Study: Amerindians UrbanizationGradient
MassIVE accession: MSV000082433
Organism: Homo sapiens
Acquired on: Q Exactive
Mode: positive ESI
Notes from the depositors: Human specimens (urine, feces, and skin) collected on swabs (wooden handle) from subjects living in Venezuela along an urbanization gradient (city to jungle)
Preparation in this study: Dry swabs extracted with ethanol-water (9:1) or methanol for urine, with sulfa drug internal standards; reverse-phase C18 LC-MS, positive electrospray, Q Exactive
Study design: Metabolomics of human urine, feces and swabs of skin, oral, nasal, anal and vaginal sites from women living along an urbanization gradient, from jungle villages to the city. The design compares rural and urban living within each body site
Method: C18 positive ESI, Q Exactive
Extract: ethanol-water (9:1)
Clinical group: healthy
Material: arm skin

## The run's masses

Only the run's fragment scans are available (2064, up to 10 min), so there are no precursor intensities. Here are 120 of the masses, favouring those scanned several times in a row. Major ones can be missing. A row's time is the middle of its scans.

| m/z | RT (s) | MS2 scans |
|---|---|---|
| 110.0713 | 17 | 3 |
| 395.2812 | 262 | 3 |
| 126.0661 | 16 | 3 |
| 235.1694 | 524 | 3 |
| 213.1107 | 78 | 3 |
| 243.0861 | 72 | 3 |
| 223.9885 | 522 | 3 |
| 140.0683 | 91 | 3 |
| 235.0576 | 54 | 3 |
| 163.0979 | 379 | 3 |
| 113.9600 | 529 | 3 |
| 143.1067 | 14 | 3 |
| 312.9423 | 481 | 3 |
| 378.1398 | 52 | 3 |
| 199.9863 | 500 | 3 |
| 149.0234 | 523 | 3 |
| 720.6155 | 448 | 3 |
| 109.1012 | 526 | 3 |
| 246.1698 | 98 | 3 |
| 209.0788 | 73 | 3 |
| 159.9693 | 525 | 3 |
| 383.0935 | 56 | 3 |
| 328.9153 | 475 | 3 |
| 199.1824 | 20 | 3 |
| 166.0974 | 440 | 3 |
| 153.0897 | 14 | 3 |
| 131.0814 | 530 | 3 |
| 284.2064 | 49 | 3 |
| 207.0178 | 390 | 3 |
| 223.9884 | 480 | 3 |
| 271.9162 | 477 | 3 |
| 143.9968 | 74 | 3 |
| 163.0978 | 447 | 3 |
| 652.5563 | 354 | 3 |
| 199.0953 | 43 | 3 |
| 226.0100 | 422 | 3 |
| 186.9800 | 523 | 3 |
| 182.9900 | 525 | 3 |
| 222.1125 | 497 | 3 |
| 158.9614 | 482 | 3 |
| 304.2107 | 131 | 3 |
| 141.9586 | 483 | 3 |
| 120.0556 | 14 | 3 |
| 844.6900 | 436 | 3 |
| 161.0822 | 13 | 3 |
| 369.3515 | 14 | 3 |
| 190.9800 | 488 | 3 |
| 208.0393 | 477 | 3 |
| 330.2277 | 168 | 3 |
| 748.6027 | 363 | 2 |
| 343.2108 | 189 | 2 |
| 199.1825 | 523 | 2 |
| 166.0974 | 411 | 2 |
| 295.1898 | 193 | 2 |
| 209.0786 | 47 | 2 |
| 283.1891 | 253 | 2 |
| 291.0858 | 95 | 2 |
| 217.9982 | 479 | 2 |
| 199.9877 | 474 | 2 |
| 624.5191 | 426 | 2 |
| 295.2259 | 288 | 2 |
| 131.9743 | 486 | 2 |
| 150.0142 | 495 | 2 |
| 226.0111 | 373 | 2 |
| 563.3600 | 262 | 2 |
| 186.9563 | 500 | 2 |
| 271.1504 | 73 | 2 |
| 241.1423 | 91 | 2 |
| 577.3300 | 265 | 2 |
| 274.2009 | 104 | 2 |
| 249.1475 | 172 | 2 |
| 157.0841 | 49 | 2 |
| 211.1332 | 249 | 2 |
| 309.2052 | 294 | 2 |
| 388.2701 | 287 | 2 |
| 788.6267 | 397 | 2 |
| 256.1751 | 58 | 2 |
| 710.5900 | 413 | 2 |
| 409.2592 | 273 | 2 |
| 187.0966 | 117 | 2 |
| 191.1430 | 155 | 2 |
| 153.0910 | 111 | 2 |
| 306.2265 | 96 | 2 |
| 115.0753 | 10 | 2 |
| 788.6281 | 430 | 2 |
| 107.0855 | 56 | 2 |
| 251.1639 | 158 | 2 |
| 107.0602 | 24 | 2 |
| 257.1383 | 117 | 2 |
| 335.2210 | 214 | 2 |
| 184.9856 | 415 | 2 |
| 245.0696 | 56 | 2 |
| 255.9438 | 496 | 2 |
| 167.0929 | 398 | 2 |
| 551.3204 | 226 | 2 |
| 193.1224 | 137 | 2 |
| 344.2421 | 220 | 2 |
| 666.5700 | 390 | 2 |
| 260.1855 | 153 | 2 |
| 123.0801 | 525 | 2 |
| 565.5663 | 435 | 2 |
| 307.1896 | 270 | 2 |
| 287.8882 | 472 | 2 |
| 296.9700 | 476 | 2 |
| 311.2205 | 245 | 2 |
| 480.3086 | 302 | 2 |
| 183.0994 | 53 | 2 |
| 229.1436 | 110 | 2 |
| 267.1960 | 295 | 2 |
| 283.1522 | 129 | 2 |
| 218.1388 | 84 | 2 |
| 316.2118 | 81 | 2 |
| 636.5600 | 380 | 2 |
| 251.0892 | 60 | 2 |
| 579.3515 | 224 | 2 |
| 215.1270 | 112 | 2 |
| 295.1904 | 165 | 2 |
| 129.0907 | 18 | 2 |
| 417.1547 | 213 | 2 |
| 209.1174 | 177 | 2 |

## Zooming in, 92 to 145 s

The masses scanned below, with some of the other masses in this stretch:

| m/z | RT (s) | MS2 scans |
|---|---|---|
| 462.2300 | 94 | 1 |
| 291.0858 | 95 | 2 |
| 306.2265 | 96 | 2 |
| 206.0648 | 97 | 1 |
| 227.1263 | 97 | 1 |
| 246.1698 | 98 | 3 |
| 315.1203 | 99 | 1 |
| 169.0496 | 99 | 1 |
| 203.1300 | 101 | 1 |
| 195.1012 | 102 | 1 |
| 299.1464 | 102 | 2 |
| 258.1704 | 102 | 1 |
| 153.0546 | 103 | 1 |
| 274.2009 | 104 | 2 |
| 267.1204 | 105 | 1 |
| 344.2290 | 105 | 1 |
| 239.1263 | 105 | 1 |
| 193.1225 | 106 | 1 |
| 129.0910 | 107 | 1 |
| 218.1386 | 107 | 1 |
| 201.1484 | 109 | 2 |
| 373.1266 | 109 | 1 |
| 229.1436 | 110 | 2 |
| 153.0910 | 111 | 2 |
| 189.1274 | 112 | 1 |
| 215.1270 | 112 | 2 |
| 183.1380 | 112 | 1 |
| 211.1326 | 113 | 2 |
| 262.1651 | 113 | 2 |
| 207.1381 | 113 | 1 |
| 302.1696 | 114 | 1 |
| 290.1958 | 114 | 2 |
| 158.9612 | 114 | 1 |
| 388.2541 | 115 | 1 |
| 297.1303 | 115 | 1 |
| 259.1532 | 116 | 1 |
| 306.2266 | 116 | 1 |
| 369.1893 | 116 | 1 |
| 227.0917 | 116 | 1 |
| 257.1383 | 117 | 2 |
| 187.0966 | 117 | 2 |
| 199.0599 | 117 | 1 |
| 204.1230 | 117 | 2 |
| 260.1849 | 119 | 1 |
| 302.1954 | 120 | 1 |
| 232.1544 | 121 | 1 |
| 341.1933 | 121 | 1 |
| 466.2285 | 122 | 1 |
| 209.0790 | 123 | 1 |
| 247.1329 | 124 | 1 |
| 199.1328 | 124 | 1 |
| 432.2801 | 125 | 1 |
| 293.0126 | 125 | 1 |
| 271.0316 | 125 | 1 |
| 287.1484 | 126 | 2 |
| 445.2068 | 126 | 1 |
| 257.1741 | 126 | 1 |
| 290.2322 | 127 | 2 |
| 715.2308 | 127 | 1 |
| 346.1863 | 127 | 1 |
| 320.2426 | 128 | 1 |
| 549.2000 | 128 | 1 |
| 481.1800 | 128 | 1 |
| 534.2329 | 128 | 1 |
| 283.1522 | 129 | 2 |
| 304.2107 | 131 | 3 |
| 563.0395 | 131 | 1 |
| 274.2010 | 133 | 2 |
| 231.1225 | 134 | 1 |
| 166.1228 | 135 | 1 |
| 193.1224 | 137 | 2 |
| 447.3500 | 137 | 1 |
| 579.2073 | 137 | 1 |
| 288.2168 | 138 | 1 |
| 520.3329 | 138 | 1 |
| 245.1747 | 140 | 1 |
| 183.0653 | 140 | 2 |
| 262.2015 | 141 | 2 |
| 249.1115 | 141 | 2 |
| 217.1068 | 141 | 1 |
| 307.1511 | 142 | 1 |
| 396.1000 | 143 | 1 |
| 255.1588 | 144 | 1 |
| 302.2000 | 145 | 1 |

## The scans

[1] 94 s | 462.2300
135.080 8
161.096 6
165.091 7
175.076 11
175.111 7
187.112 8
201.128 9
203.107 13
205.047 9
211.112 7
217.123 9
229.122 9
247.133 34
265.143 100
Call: Likely formula C21H32O10 ([M+NH4]+, ion C21H36NO10+). Estimated probability 0.99. Class: Prenol lipids.
Peak formulas, by exact mass:
- 265.143 C15H21O4+
- 247.133 C15H19O3+
- 229.122 C15H17O2+
- 217.123 C14H17O2+
- 211.112 C15H15O+
- 203.107 C13H15O2+
- 201.128 C14H17O+
- 187.112 C13H15O+
- 175.111 C12H15O+
- 175.076 C11H11O2+
- 165.091 C10H13O2+
- 161.096 C11H13O+
- 135.080 C9H11O+
Ranked candidates for C21H32O10 [M+NH4]+:
- 0.28 dihydrophaseic acid 4-O-glucoside, CC(C=CC1(O)C2(C)COC1(C)CC(OC1OC(CO)C(O)C(O)C1O)C2)=CC(=O)O
- 0.05 CC1C2(OC3OC(CO)C(O)C(O)C3O)CC34CC(=O)OC3(CC(O)C4C)C1(C)CO2
- 0.67 something else

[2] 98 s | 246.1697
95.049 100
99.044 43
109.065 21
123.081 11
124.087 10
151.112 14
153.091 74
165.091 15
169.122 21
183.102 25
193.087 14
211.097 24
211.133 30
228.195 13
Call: Likely formula C12H20O4 ([M+NH4]+, ion C12H24NO4+). Estimated probability 0.96.
Peak formulas, by exact mass:
- 211.133 C12H19O3+ loss of H2O + NH3
- 183.102 C10H15O3+
- 169.122 C10H17O2+ loss of C2H7NO2
- 165.091 C10H13O2+
- 153.091 C9H13O2+
- 151.112 C10H15O+
- 109.065 C7H9O+
- 99.044 C5H7O2+
- 95.049 C6H7O+
Ranked candidates for C12H20O4 [M+NH4]+:
- 0.11 CC(=O)CCC(=O)CCCCCCC(=O)O (in silico)
- 0.89 something else

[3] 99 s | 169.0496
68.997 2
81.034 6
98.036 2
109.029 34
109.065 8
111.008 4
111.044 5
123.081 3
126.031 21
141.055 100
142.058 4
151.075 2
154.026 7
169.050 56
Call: Composition C8H9O4+; not identified further. Estimated probability 1.00.
Peak formulas, by exact mass:
- 169.050 C8H9O4+ precursor
- 141.055 C7H9O3+ loss of CO
- 126.031 C6H6O3+•
- 111.044 C6H7O2+ loss of C2H2O2
- 109.029 C6H5O2+ loss of C2H4O2
- 81.034 C5H5O+ loss of C3H4O3

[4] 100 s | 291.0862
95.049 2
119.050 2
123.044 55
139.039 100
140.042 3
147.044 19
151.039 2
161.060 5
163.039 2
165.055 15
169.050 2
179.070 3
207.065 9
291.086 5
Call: Level 2: epicatechin | C15H14O6 | [M+H]+ | c12c(O)cc(O)cc1OC(c1ccc(O)c(O)c1)C(O)C2 Could also be 3`,4,4`,5,7-Pentahydroxyflavan (Oc1cc(O)c2c(c1)OC(c1ccc(O)c(O)c1)CC2O).
Peak formulas, by exact mass:
- 291.086 C15H15O6+ precursor
- 207.065 C11H11O4+ loss of C4H4O2
- 179.070 C10H11O3+
- 169.050 C8H9O4+
- 165.055 C9H9O3+
- 163.039 C9H7O3+
- 161.060 C10H9O2+
- 151.039 C8H7O3+
- 147.044 C9H7O2+
- 139.039 C7H7O3+
- 123.044 C7H7O2+
- 119.050 C8H7O+
- 95.049 C6H7O+

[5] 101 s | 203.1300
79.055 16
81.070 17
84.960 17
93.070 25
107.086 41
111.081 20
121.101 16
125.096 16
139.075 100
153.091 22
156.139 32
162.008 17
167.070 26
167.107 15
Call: Composition C10H19O4+; not identified further. Estimated probability 0.91.
Peak formulas, by exact mass:
- 167.107 C10H15O2+ loss of 2 H2O
- 153.091 C9H13O2+
- 139.075 C8H11O2+
- 111.081 C7H11O+ loss of C3H8O3
- 107.086 C8H11+
- 93.070 C7H9+
- 81.070 C6H9+
- 79.055 C6H7+

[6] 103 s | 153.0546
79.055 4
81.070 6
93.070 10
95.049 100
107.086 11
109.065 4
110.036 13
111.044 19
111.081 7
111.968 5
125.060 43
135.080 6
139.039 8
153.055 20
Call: Composition C8H9O3+; not identified further. May be an in-source fragment. Estimated probability 1.00.
Peak formulas, by exact mass:
- 153.055 C8H9O3+ precursor
- 139.039 C7H7O3+ loss of CH2
- 125.060 C7H9O2+ loss of CO
- 111.044 C6H7O2+ loss of C2H2O
- 110.036 C6H6O2+•
- 95.049 C6H7O+ loss of C2H2O2
- 81.070 C6H9+ loss of C2O3
- 79.055 C6H7+ loss of C2H2O3

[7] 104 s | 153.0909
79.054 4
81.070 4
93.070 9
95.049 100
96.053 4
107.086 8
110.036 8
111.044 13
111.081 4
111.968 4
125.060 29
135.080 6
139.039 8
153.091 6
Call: Composition C9H13O2+; not identified further. Estimated probability 1.00.
Peak formulas, by exact mass:
- 153.091 C9H13O2+ precursor
- 135.080 C9H11O+ loss of H2O
- 125.060 C7H9O2+ loss of C2H4
- 111.081 C7H11O+ loss of C2H2O
- 111.044 C6H7O2+ loss of C3H6
- 107.086 C8H11+ loss of CH2O2
- 95.049 C6H7O+ loss of C3H6O
- 93.070 C7H9+ loss of C2H4O2
- 81.070 C6H9+ loss of C3H4O2

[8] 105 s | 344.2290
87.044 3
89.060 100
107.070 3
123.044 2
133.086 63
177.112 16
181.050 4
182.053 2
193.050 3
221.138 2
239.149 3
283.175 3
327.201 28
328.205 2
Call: Best structure, with high confidence: heptaethylene glycol, OCCOCCOCCOCCOCCOCCOCCO (C14H30O8, [M+NH4]+). Estimated probability 0.96. Class: Organooxygen compounds.
Peak formulas, by exact mass:
- 327.201 C14H31O8+ loss of NH3
- 177.112 C8H17O4+ (*CCOCCOCCOCCO)
- 89.060 C4H9O2+ (*CCOCCO)
Ranked candidates for C14H30O8 [M+NH4]+:
- 0.96 heptaethylene glycol, OCCOCCOCCOCCOCCOCCOCCO
- 0.04 something else

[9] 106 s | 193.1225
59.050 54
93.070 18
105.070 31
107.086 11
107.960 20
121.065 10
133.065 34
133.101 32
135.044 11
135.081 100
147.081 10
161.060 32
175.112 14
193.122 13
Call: Composition C12H17O2+; not identified further. Estimated probability 1.00.
Peak formulas, by exact mass:
- 193.122 C12H17O2+ precursor
- 175.112 C12H15O+ loss of H2O
- 147.081 C10H11O+ loss of C2H6O
- 135.081 C9H11O+ loss of C3H6O
- 135.044 C8H7O2+ loss of C4H10
- 133.065 C9H9O+ loss of C3H8O
- 121.065 C8H9O+ loss of C4H8O
- 107.086 C8H11+ loss of C4H6O2
- 105.070 C8H9+ loss of C4H8O2
- 93.070 C7H9+
- 59.050 C3H7O+

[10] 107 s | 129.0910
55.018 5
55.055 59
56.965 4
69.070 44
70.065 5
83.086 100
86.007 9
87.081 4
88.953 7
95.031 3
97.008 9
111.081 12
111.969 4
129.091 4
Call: Likely formula C7H12O2 ([M+H]+, ion C7H13O2+). Estimated probability 0.92. Class: Lactones.
Peak formulas, by exact mass:
- 129.091 C7H13O2+ precursor
- 111.081 C7H11O+ loss of H2O
- 83.086 C6H11+ loss of CH2O2
- 69.070 C5H9+ loss of C2H4O2
- 55.055 C4H7+ loss of C3H6O2
- 55.018 C3H3O+ loss of C4H10O
Ranked candidates for C7H12O2 [M+H]+:
- 0.04 CCC1CCCC(=O)O1
- 0.04 4-butan-2-yloxetan-2-one, CCC(C)C1CC(=O)O1
- 0.04 CC1CCC(=O)OC1C
- 0.88 something else

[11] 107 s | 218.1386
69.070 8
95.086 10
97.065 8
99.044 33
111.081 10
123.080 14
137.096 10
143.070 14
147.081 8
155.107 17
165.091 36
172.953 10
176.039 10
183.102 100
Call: Likely formula C10H16O4 ([M+NH4]+, ion C10H20NO4+). Estimated probability 0.95.
Peak formulas, by exact mass:
- 183.102 C10H15O3+ loss of H2O + NH3
- 165.091 C10H13O2+ loss of 2 H2O + NH3
- 155.107 C9H15O2+ loss of CH5NO2
- 147.081 C10H11O+
- 143.070 C7H11O3+ loss of C3H9NO
- 137.096 C9H13O+
- 111.081 C7H11O+
- 99.044 C5H7O2+
- 97.065 C6H9O+
- 95.086 C7H11+
- 69.070 C5H9+
Ranked candidates for C10H16O4 [M+NH4]+:
- 0.17 6,9-dioxo-decanoic acid, CC(=O)CCC(=O)CCCCC(=O)O
- 0.83 something else

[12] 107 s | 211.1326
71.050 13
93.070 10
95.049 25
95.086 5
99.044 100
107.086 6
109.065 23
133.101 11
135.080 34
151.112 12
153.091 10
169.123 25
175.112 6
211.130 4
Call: Composition C12H19O3+; not identified further. Estimated probability 1.00.
Peak formulas, by exact mass:
- 175.112 C12H15O+ loss of 2 H2O
- 169.123 C10H17O2+ loss of C2H2O
- 153.091 C9H13O2+ loss of C3H6O
- 151.112 C10H15O+ loss of C2H4O2
- 135.080 C9H11O+ loss of C3H8O2
- 109.065 C7H9O+
- 107.086 C8H11+
- 99.044 C5H7O2+
- 95.086 C7H11+
- 95.049 C6H7O+
- 93.070 C7H9+
- 71.050 C4H7O+

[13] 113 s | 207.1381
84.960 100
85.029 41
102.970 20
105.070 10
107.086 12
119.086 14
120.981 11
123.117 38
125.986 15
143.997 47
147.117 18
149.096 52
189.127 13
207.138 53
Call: Composition C13H19O2+; not identified further. Estimated probability 1.00.
Peak formulas, by exact mass:
- 207.138 C13H19O2+ precursor
- 189.127 C13H17O+ loss of H2O
- 149.096 C10H13O+ loss of C3H6O
- 147.117 C11H15+ loss of C2H4O2
- 123.117 C9H15+ loss of C4H4O2
- 119.086 C9H11+ loss of C4H8O2
- 107.086 C8H11+
- 105.070 C8H9+
- 85.029 C4H5O2+

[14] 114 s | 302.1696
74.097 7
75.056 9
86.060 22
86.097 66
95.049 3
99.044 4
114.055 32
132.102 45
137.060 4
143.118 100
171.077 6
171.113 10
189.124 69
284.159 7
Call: Likely formula C13H23N3O5 ([M+H]+, ion C13H24N3O5+). Estimated probability 0.72.
Peak formulas, by exact mass:
- 284.159 C13H22N3O4+ loss of H2O
- 189.124 C8H17N2O3+
- 171.113 C8H15N2O2+
- 171.077 C7H11N2O3+
- 143.118 C7H15N2O+
- 137.060 C8H9O2+
- 132.102 C6H14NO2+
- 114.055 C5H8NO2+
- 86.097 C5H12N+
- 86.060 C4H8NO+
- 75.056 C2H7N2O+
- 74.097 C4H12N+

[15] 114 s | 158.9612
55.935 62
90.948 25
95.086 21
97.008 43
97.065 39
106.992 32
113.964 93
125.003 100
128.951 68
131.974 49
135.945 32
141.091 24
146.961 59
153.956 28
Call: Probably not a sample metabolite as such: iron adduct ion, FeC3H5NO3+. Estimated probability 0.97.

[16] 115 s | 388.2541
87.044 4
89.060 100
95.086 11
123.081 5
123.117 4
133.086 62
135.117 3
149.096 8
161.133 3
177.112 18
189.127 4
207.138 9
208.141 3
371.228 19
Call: [M+NH4]+ of C16H34O9, probably Octaethylene glycol, OCCOCCOCCOCCOCCOCCOCCOCCO. Estimated probability 0.73. Class: Organooxygen compounds.
Peak formulas, by exact mass:
- 371.228 C16H35O9+ loss of NH3
- 207.138 C13H19O2+
- 177.112 C8H17O4+ (*CCOCCOCCOCCO)
- 149.096 C10H13O+
- 95.086 C7H11+
- 89.060 C4H9O2+ (*CCOCCO)
- 87.044 C4H7O2+
Ranked candidates for C16H34O9 [M+NH4]+:
- 0.73 Octaethylene glycol, OCCOCCOCCOCCOCCOCCOCCOCCO
- 0.27 something else

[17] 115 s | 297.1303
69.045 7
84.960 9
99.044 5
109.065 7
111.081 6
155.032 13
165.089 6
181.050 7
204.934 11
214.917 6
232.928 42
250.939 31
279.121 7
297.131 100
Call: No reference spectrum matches. No formula scored well. Losses from the precursor: H2O to 279.121, C5H8O4 to 165.089. Fragments with one fitting formula: 111.081 C7H11O+, 109.065 C7H9O+, 99.044 C5H7O2+, 69.045 C3H5N2+.

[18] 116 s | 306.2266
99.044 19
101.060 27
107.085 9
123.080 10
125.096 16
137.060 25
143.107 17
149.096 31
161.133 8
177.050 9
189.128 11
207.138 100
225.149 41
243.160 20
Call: Likely formula C15H28O5 ([M+NH4]+, ion C15H32NO5+). This scan alone may not settle the call. Estimated probability 0.72.
Peak formulas, by exact mass:
- 243.160 C13H23O4+
- 225.149 C13H21O3+
- 207.138 C13H19O2+
- 189.128 C13H17O+
- 161.133 C12H17+
- 149.096 C10H13O+
- 143.107 C8H15O2+
- 137.060 C8H9O2+
- 107.085 C8H11+
- 101.060 C5H9O2+
- 99.044 C5H7O2+

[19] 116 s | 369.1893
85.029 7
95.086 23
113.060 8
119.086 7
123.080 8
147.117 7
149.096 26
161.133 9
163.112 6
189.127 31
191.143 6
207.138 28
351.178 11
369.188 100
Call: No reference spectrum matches. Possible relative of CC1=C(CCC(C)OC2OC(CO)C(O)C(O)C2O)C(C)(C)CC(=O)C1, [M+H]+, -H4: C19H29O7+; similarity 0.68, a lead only. Ranked ion formulas (unconfirmed): C19H29O7+, score 0.74; C17H30NaO7+, score 0.10. If C19H29O7+: peaks explained: 207.138 C13H19O2+, 191.143 C13H19O+, 189.127 C13H17O+, 163.112 C11H15O+, 161.133 C12H17+, 149.096 C10H13O+, 147.117 C11H15+, 119.086 C9H11+, 113.060 C6H9O2+, 95.086 C7H11+, 85.029 C4H5O2+. Losses from the precursor: H2O to 351.178, C6H12O6 to 189.127.

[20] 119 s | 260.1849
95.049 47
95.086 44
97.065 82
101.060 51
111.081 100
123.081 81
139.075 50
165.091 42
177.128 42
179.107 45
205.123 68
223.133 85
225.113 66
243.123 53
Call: Likely formula C13H22O4 ([M+NH4]+, ion C13H26NO4+). Estimated probability 0.75.
Peak formulas, by exact mass:
- 179.107 C11H15O2+
- 177.128 C12H17O+
- 165.091 C10H13O2+
- 139.075 C8H11O2+
- 111.081 C7H11O+
- 101.060 C5H9O2+
- 97.065 C6H9O+
- 95.086 C7H11+
- 95.049 C6H7O+

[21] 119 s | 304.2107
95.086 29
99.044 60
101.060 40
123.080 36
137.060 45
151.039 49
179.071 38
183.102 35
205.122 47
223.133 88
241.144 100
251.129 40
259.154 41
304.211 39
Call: A weak lead: CAR 8:0;O, C15H29NO5, [M+H]+. This scan alone may not settle the call. Estimated probability 0.57.
Peak formulas, by exact mass:
- 304.211 C15H30NO5+ precursor
- 259.154 C13H23O5+ loss of C2H7N
- 241.144 C13H21O4+
- 223.133 C13H19O3+
- 205.122 C13H17O2+
- 151.039 C8H7O3+
- 137.060 C8H9O2+
- 101.060 C5H9O2+
- 99.044 C5H7O2+
- 95.086 C7H11+

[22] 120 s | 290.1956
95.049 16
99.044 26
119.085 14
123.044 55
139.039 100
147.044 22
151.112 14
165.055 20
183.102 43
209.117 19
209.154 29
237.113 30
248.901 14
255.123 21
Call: Ion formula probably C14H28NO5+. This scan alone may not settle the call. Estimated probability 0.80.
Peak formulas, by exact mass:
- 209.154 C13H21O2+
- 209.117 C12H17O3+
- 151.112 C10H15O+
- 147.044 C9H7O2+
- 139.039 C7H7O3+
- 123.044 C7H7O2+
- 119.085 C9H11+
- 99.044 C5H7O2+
- 95.049 C6H7O+

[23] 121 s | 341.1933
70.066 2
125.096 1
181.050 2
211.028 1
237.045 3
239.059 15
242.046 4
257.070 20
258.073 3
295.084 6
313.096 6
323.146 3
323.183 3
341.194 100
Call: Ion formula probably C16H30NaO6+. This scan alone may not settle the call.

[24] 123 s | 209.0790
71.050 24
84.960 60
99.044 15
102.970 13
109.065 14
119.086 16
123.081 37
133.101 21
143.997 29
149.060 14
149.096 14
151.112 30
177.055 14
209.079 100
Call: Ion formula probably C9H14NaO4+.

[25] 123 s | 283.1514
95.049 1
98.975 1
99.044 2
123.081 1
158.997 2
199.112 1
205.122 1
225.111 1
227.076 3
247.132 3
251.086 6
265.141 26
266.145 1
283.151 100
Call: Ion formula probably C13H24NaO5+. This scan alone may not settle the call. Estimated probability 0.80.
Peak formulas, by exact mass:
- 283.151 C13H24NaO5+ precursor
- 265.141 C13H22NaO4+ loss of H2O
- 99.044 C5H7O2+
- 95.049 C6H7O+

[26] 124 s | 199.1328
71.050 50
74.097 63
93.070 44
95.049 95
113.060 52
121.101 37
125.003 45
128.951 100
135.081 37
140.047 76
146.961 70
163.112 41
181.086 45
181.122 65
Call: Likely formula C11H18O3 ([M+H]+, ion C11H19O3+). Estimated probability 0.93.
Peak formulas, by exact mass:
- 181.122 C11H17O2+ loss of H2O
- 163.112 C11H15O+ loss of 2 H2O
- 135.081 C9H11O+
- 113.060 C6H9O2+ loss of C5H10O
- 95.049 C6H7O+
- 93.070 C7H9+
- 71.050 C4H7O+

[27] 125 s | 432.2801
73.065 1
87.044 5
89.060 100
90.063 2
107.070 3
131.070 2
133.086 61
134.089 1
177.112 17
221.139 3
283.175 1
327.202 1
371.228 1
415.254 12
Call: [M+NH4]+ of C18H38O10, probably Nonaethylene glycol, OCCOCCOCCOCCOCCOCCOCCOCCOCCO. Estimated probability 0.88.
Peak formulas, by exact mass:
- 415.254 C18H39O10+ loss of NH3
- 177.112 C8H17O4+ (*CCOCCOCCOCCO)
- 89.060 C4H9O2+ (*CCOCCO)
- 87.044 C4H7O2+
Ranked candidates for C18H38O10 [M+NH4]+:
- 0.88 Nonaethylene glycol, OCCOCCOCCOCCOCCOCCOCCOCCOCCO
- 0.12 something else

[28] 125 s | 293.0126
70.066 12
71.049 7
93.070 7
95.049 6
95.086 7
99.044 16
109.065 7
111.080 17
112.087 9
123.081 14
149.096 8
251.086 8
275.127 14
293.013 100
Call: Composition C9H10N4NaO2S2+; not identified further. Another ion of the same compound would help confirm this.

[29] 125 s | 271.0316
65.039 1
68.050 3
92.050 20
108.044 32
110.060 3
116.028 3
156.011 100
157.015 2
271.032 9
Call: C9H10N4O2S2, seen as [M+H]+. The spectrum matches sulfamethizole, S(=O)(=O)(Nc1nnc(C)s1)c1ccc(N)cc1 (MSI level 2). Compound class: Benzenoids / Benzene and substituted derivatives.
Peak formulas, by exact mass:
- 271.032 C9H11N4O2S2+ precursor
- 156.011 C6H6NO2S+ (*S(=O)(=O)c1ccc(N)cc1)
- 116.028 C3H6N3S+
- 110.060 C6H8NO+
- 108.044 C6H6NO+
- 92.050 C6H6N+ (*c1ccc(N)cc1)

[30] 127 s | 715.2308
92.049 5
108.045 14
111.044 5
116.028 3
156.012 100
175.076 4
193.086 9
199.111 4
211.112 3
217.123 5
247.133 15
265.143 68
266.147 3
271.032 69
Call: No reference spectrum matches. No formula scored well. Fragments with one fitting formula: 108.045 C6H6NO+, 92.049 C6H6N+.

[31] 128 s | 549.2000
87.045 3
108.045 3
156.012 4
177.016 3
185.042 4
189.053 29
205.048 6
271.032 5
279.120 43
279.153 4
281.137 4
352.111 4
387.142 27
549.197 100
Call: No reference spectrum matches. No formula scored well. Fragments with one fitting formula: 108.045 C6H6NO+, 87.045 C4H7O2+.

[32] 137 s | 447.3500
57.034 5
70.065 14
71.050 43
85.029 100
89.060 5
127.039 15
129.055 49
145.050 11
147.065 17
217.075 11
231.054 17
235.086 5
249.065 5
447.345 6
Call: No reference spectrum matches. No formula scored well. Fragments with one fitting formula: 89.060 C4H9O2+, 85.029 C4H5O2+, 71.050 C4H7O+, 70.065 C4H8N+, 57.034 C3H5O+.

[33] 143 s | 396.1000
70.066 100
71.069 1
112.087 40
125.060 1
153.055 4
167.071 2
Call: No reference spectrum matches. No formula scored well. Fragments with one fitting formula: 70.066 C4H8N+. Commonly read as 70.066 (proline immonium), though other structures fit.

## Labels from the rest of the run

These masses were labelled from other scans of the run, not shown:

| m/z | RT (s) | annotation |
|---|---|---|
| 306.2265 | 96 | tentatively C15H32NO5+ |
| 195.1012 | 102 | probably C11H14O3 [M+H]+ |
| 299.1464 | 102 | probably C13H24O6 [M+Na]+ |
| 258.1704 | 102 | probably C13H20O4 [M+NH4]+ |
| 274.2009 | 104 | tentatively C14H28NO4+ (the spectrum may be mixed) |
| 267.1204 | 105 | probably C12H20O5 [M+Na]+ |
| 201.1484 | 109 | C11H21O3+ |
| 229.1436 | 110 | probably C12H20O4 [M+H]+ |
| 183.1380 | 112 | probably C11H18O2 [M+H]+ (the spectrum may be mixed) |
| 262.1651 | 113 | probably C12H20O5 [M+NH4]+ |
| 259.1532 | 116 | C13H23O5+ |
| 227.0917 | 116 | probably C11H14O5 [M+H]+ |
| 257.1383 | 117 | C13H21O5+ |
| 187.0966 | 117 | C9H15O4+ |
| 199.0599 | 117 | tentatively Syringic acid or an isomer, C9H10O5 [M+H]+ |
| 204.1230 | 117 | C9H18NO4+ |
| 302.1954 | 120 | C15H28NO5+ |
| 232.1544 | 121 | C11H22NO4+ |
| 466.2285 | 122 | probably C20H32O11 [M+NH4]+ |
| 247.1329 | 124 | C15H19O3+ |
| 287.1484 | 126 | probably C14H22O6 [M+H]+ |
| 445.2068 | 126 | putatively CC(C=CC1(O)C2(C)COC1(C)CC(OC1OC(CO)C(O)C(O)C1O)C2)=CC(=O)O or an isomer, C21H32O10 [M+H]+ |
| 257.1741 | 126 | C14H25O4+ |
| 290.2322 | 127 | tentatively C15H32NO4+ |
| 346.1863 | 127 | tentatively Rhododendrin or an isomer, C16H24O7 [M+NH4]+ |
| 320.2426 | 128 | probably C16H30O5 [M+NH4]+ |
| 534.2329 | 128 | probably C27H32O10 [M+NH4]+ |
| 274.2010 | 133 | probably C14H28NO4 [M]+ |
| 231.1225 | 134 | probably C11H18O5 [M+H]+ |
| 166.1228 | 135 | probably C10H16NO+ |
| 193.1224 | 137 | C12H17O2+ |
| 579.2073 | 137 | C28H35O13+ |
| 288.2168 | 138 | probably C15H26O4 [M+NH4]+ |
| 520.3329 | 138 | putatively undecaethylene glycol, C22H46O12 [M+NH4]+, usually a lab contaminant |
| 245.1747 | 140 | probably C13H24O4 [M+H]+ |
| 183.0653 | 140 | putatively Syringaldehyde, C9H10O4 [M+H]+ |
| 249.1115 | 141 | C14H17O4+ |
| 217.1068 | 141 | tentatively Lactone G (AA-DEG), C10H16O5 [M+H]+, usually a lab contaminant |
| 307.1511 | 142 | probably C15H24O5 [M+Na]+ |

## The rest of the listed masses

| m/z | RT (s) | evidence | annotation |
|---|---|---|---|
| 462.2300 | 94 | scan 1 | probably C21H32O10 [M+NH4]+ |
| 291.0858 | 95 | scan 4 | putatively epicatechin or an isomer, C15H14O6 [M+H]+ |
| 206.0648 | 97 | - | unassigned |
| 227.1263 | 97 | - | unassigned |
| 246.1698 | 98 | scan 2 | probably C12H20O4 [M+NH4]+ |
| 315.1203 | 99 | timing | probably [M+K]+ of the molecule that gives 299.1464 (C13H24O6) |
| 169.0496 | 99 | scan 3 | C8H9O4+ |
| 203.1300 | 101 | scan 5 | C10H19O4+ |
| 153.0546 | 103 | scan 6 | C8H9O3+ |
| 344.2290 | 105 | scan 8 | heptaethylene glycol, C14H30O8 [M+NH4]+, usually a lab contaminant |
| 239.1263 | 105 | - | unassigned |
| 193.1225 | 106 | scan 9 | C12H17O2+ |
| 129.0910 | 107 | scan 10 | probably C7H12O2 [M+H]+ |
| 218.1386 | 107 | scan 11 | probably C10H16O4 [M+NH4]+ |
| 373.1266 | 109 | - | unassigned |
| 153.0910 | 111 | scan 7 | C9H13O2+ |
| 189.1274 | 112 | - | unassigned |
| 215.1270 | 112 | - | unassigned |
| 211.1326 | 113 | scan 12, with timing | probably [M+H-H2O]+ of the molecule that gives 229.1436 (C12H20O4) |
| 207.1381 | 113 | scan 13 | C13H19O2+ |
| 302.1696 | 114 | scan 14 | probably C13H23N3O5 [M+H]+ |
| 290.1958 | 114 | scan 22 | tentatively C14H28NO5+ |
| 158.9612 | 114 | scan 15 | probably an iron adduct ion |
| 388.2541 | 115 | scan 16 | likely Octaethylene glycol, C16H34O9 [M+NH4]+, usually a lab contaminant |
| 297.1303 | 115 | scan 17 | unassigned |
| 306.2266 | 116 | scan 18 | probably C15H28O5 [M+NH4]+ |
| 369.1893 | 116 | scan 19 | unassigned |
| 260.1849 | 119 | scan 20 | probably C13H22O4 [M+NH4]+ |
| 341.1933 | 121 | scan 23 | tentatively C16H30NaO6+ |
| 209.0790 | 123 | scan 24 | tentatively C9H14NaO4+ |
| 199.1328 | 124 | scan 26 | probably C11H18O3 [M+H]+ |
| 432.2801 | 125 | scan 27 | likely Nonaethylene glycol, C18H38O10 [M+NH4]+, usually a lab contaminant |
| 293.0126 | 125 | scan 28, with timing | probably [M+Na]+ of the molecule that gives 271.0316 (putatively sulfamethizole), often an added standard |
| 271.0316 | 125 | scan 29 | putatively sulfamethizole, C9H10N4O2S2 [M+H]+, often an added standard |
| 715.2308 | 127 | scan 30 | unassigned |
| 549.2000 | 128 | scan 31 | unassigned |
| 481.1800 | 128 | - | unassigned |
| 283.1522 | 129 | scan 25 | tentatively C13H24NaO5+ |
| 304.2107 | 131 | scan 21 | tentatively CAR 8:0;O, C15H29NO5 [M+H]+ |
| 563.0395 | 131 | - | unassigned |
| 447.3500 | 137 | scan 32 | unassigned |
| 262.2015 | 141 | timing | probably [M+NH4]+ of the molecule that gives 245.1747 (C13H24O4) |
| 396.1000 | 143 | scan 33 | unassigned |
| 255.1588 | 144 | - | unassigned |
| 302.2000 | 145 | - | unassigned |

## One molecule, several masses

- At 102 s, 2 masses probably come from one molecule, C13H24O6: 299.1464 [M+Na]+ and 315.1203 [M+K]+.
- At 110 s, 2 masses probably come from one molecule, C12H20O4: 229.1436 [M+H]+ and 211.1326 [M+H-H2O]+.
- At 125 s, 2 masses probably come from one molecule, putatively sulfamethizole (C9H10N4O2S2), often an added standard: 271.0316 [M+H]+ and 293.0126 [M+Na]+.
- At 140 s, 2 masses probably come from one molecule, C13H24O4: 245.1747 [M+H]+ and 262.2015 [M+NH4]+.